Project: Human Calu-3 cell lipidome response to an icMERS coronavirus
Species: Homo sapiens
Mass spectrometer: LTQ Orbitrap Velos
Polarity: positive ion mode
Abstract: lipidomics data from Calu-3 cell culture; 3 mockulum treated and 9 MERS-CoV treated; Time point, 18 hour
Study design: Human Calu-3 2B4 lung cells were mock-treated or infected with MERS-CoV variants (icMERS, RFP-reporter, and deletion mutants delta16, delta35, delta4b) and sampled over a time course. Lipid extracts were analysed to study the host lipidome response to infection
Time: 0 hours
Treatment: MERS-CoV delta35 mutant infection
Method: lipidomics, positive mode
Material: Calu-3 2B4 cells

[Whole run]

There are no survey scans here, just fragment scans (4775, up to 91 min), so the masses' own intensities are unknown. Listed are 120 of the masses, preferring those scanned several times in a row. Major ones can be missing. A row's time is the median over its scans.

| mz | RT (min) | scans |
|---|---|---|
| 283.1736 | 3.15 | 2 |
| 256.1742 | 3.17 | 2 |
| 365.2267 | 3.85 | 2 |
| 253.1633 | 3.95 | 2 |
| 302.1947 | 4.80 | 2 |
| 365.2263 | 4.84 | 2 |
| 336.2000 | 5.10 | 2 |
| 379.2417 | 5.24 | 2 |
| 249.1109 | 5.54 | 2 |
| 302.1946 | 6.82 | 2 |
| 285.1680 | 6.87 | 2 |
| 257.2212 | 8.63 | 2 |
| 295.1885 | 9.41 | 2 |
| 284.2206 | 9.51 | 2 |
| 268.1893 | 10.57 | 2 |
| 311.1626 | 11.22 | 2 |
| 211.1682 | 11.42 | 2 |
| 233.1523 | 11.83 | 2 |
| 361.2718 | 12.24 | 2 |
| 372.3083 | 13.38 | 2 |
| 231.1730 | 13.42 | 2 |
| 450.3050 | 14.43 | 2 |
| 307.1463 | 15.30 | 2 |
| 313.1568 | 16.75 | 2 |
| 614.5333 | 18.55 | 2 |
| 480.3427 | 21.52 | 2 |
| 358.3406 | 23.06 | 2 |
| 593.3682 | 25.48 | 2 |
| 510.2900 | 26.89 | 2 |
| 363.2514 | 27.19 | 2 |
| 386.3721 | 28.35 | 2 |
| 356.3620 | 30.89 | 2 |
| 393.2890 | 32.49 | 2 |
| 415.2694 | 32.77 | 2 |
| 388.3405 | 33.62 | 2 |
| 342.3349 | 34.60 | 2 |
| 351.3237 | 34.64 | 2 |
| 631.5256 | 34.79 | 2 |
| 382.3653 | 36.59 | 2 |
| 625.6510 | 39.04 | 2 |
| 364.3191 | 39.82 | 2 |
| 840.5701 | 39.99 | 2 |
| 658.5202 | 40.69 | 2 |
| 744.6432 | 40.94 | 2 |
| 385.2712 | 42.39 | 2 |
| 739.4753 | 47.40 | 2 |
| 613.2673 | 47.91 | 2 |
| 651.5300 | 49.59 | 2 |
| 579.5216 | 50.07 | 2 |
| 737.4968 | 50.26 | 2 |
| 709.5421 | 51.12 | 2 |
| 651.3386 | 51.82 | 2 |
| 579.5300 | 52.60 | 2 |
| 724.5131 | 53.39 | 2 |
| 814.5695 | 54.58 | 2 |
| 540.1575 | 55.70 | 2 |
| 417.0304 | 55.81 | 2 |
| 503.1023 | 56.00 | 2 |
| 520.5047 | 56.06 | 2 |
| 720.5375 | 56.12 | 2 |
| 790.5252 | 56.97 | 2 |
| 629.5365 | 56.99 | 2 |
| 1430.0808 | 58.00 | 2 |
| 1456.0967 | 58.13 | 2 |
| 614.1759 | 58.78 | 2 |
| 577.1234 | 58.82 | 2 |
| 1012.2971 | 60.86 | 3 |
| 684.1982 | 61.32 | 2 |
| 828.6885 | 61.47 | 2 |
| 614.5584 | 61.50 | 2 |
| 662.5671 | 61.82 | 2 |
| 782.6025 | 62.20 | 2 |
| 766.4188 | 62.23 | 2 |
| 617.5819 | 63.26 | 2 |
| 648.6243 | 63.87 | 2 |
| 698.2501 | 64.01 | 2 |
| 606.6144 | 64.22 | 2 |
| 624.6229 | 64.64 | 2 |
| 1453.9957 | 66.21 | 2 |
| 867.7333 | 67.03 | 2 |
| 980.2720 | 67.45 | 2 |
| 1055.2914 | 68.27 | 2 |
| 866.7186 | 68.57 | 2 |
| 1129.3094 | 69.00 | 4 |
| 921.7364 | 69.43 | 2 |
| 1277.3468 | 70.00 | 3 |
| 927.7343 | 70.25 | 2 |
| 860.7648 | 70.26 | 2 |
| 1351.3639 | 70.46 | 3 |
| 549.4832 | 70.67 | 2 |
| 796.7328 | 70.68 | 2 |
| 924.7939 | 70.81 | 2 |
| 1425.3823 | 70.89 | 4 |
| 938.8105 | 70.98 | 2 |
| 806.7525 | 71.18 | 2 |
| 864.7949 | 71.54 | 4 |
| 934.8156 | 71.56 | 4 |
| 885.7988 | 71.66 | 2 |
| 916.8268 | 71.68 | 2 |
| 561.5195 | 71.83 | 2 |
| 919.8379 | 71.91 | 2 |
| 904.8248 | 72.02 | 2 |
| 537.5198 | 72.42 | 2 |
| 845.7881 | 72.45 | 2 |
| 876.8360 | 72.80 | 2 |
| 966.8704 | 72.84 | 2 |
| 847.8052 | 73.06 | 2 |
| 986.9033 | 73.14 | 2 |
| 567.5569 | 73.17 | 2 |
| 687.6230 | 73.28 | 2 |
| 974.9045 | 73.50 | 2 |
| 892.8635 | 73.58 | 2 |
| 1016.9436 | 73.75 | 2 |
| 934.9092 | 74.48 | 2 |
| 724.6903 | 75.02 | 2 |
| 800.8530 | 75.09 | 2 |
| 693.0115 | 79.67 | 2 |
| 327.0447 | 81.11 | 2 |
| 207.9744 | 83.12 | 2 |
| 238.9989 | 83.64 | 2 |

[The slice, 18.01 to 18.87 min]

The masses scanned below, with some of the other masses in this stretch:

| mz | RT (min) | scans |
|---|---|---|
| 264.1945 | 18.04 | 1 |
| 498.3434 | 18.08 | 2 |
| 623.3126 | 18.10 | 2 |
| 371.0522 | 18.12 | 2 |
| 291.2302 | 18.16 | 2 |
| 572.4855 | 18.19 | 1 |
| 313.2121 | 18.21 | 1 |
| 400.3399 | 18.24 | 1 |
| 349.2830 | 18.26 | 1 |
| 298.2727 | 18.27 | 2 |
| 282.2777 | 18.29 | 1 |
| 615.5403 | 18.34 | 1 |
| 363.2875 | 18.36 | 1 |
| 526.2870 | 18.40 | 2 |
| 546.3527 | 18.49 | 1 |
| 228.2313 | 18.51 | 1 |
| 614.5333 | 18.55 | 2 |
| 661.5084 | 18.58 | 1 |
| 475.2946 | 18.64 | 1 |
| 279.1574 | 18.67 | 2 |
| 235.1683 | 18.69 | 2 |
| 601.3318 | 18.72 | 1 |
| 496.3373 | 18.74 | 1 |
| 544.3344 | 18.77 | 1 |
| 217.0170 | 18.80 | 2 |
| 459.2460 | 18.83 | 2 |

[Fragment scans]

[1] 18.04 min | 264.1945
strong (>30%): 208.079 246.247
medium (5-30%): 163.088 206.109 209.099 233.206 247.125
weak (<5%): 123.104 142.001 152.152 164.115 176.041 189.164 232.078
Best ion formula, uncertain: C16H26NO2+. Much of the strong signal is not assigned to this ion.

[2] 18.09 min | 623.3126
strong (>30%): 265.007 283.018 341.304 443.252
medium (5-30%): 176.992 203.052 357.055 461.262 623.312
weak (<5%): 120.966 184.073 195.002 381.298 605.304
Precursor loses C6H10O5 to 461.262, C6H12O6 to 443.252. Fragment formulas: 461.262 C21H43NaO7P+, 443.252 C21H41NaO6P+, 341.304 C21H41O3+, 283.018 C6H13NaO9P+, 265.007 C6H11NaO8P+, 176.992 C3H7NaO5P+. Probably LPI 18:0, C27H53O12P, as [M+Na]+.

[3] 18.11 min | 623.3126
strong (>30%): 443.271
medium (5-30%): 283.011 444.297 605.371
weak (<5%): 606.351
Ion formula C27H53NaO12P+; adduct and structure open. This scan alone may not settle the call.

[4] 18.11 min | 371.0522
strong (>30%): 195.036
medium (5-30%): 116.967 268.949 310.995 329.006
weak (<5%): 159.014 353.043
Reads as metal adduct ion.

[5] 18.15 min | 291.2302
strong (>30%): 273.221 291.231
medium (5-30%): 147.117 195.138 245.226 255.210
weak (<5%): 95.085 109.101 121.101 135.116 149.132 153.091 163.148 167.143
Assigned ions: 273.221 C19H29O+, 255.210 C19H27+, 245.226 C18H29+. Likely formula C19H30O2 ([M+H]+, ion C19H31O2+).

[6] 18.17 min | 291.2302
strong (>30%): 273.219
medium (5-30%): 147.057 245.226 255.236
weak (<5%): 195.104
Precursor loses CH2O2 to 245.226. Fragments: 273.219 C19H29O+, 245.226 C18H29+. Likely formula C19H30O2 ([M+H]+, ion C19H31O2+).
Structure candidates for C19H30O2 [M+H]+, most likely first: Dihydrotestosterone, CC12CCC3C(CCC4CC(=O)CCC43C)C1CCC2O: 0.15 | something else: 0.85

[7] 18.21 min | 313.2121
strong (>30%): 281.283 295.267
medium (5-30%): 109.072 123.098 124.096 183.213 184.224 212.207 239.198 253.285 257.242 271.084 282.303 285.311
Appears at about the same time as scan 5, and together they fit one molecule, C19H30O2, as [M+H]+ there and [M+Na]+ here. That would make the ion C19H30NaO2+.

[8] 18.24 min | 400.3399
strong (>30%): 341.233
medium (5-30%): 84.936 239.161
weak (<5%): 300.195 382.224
Best ion formula, uncertain: C23H46NO4+. Much of the strong signal is not assigned to this ion.

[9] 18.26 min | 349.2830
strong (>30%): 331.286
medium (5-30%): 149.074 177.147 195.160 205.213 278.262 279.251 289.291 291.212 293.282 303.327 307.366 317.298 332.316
Ion formula C21H37N2O2+; adduct and structure open. This scan alone may not settle the call. Much of the strong signal is not assigned to this ion.

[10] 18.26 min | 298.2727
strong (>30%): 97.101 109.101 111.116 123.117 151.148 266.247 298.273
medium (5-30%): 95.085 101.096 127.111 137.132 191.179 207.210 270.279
Assigned product ions: 266.247 C17H32NO+, 123.117 C9H15+, 109.101 C8H13+. Ion formula C18H36NO2+; adduct and structure open.

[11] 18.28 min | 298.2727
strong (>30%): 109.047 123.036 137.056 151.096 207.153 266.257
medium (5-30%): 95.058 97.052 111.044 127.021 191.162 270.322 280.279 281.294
Best ion formula, uncertain: C18H36NO2+. Much of the strong signal is not assigned to this ion.

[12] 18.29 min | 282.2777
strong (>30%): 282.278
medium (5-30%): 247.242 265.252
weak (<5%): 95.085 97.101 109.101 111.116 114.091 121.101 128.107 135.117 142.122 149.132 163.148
Precursor loses NH3 to 265.252, H2O + NH3 to 247.242. Fragments: 265.252 C18H33O+, 247.242 C18H31+. Tentatively the lipid FA 18:1 amide (C18H35NO, [M+H]+).

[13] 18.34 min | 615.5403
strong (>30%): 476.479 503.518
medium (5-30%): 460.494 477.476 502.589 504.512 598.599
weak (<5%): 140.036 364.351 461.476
Candidate ion formulas, none certain: C39H71N2O3+ 0.27.

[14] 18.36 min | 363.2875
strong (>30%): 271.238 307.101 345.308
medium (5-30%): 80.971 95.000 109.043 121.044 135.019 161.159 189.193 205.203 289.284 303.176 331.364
Unknown.

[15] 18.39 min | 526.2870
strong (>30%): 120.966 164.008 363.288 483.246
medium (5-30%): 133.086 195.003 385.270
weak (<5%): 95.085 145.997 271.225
Fragment formulas: 483.246 C23H41NaO7P+, 363.288 C23H39O3+, 164.008 C2H8NNaO4P+. Likely formula C25H46NO7P ([M+Na]+, ion C25H46NNaO7P+). Class: Glycerophospholipids.

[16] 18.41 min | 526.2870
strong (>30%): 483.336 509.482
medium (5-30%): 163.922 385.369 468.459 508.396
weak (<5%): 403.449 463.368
Ion formula C25H46NNaO7P+; adduct and structure open. This scan alone may not settle the call. Much of the strong signal is not assigned to this ion.

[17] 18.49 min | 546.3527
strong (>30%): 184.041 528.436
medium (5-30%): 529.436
Ion formula C28H53NO7P+; adduct and structure open. This scan alone may not settle the call. Much of the strong signal is not assigned to this ion.

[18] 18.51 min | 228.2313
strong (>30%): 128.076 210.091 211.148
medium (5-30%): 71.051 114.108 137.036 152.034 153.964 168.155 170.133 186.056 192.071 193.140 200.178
Best ion formula, uncertain: C14H30NO+. This scan alone may not settle the call. Much of the strong signal is not assigned to this ion.

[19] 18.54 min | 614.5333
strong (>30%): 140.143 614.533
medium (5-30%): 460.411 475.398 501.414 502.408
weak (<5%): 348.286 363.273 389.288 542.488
Reads as inorganic or metal-containing ion. This scan alone may not settle the call.

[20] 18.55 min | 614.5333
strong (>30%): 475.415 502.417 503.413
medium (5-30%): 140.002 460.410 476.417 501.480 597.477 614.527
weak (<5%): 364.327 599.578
Reads as inorganic or metal-containing ion. This scan alone may not settle the call.

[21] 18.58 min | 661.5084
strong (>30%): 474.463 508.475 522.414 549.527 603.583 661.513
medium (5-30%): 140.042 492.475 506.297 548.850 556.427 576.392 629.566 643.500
Precursor loses H2O to 643.500.

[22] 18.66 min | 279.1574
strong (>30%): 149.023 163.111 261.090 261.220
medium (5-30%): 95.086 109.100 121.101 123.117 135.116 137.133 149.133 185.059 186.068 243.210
Fragment formulas: 163.111 C11H15O+, 149.023 C8H5O3+. Likely formula C16H22O4 ([M+H]+, ion C16H23O4+).

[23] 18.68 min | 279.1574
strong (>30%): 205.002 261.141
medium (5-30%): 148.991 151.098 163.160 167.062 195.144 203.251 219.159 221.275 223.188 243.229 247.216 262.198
Ion formula C16H23O4+; adduct and structure open. This scan alone may not settle the call. Much of the strong signal is not assigned to this ion.

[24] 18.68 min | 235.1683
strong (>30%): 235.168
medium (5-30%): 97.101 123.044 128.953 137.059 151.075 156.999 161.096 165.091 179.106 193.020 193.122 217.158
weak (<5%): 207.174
Assigned ions: 179.106 C11H15O2+, 165.091 C10H13O2+, 161.096 C11H13O+, 151.075 C9H11O2+, 137.059 C8H9O2+, 97.101 C7H13+. Likely formula C15H22O2 ([M+H]+, ion C15H23O2+).

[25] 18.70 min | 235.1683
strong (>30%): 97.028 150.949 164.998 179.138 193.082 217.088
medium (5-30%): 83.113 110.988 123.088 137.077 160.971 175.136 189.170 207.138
Precursor loses C2H4 to 207.138. Peaks explained: 207.138 C13H19O2+, 97.028 C5H5O2+. Best ion formula, uncertain: C15H23O2+. Much of the strong signal is not assigned to this ion.

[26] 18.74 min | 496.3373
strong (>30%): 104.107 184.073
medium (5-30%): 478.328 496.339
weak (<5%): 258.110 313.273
Fragment formulas: 478.328 C24H49NO6P+, 184.073 C5H15NO4P+, 104.107 C5H14NO+. LPC 16:0, C24H50NO7P, [M+H]+; lysophosphatidylcholine by its class-specific fragments.

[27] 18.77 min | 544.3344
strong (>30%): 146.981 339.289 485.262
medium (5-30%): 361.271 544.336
Fragments: 485.262 C23H43NaO7P+, 146.981 C2H5NaO4P+. Likely formula C26H52NO7P ([M+Na]+, ion C26H52NNaO7P+). Class: Glycerophospholipids.

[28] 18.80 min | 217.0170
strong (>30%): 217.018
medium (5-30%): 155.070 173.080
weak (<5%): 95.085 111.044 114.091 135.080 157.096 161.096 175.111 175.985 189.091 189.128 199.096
Low-mass fragments fit 111.044 C6H7O2+.

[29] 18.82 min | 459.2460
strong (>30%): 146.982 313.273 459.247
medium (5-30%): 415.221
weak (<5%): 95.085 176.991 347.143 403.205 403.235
Fragment formulas: 313.273 C19H37O3+, 146.982 C2H5NaO4P+. Tentatively C=COP(=O)(O)OCC(O)COC(=O)CCCCCCCCCCCCCCC or a related isomer (C21H41O7P, [M+Na]+). Class: Glycerophospholipids.
Structure candidates for C21H41O7P [M+Na]+, most likely first: C=COP(=O)(O)OCC(O)COC(=O)CCCCCCCCCCCCCCC: 0.25 | CCCCCCCCCCCCCCCC(=O)OCC(O)COP1(=O)OCCO1 (in silico): 0.10 | something else: 0.65

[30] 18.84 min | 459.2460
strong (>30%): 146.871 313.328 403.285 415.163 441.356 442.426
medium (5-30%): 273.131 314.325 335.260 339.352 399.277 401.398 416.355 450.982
Best ion formula, uncertain: C21H41NaO7P+. This scan alone may not settle the call.

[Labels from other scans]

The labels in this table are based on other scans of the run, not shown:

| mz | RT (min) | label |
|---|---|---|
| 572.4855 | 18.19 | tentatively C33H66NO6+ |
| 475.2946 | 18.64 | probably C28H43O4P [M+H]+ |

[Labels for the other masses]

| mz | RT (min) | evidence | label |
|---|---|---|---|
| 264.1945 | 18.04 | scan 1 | tentatively C16H26NO2+ (the spectrum may be mixed) |
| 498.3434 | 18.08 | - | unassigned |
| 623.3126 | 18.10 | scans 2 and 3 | likely LPI 18:0, C27H53O12P [M+Na]+ |
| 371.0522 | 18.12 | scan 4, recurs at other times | probably a metal adduct ion (perhaps background, or a peak's tail) |
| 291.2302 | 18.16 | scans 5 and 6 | probably C19H30O2 [M+H]+ |
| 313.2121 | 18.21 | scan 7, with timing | probably [M+Na]+ of the molecule that gives 291.2302 (C19H30O2) |
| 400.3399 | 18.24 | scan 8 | tentatively C23H46NO4+ (the spectrum may be mixed) |
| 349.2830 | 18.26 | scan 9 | probably C21H37N2O2+ (the spectrum may be mixed) |
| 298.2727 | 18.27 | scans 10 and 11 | C18H36NO2+ |
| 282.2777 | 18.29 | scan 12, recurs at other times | tentatively FA 18:1 amide, C18H35NO [M+H]+, usually a lab contaminant (perhaps background, or a peak's tail) |
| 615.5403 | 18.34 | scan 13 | unassigned |
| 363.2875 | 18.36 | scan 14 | unassigned |
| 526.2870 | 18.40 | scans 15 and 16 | probably C25H46NO7P [M+Na]+ |
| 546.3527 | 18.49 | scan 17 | probably C28H53NO7P+ (the spectrum may be mixed) |
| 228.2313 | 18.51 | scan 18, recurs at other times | tentatively C14H30NO+ (the spectrum may be mixed) (perhaps background, or a peak's tail) |
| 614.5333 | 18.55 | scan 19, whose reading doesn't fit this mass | unassigned |
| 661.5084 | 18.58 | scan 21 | unassigned |
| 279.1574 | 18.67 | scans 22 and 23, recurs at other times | probably C16H22O4 [M+H]+ (perhaps background, or a peak's tail) |
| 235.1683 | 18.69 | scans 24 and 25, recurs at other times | probably C15H22O2 [M+H]+ (perhaps background, or a peak's tail) |
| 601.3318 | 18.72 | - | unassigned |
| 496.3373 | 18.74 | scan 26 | LPC 16:0, C24H50NO7P [M+H]+ |
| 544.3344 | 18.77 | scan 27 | probably C26H52NO7P [M+Na]+ |
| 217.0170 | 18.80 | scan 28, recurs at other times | unassigned (perhaps background, or a peak's tail) |
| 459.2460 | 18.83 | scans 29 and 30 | tentatively C=COP(=O)(O)OCC(O)COC(=O)CCCCCCCCCCCCCCC or an isomer, C21H41O7P [M+Na]+ |

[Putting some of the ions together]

- At 18.16 min, 2 masses probably come from one molecule, C19H30O2: 291.2302 [M+H]+ and 313.2121 [M+Na]+.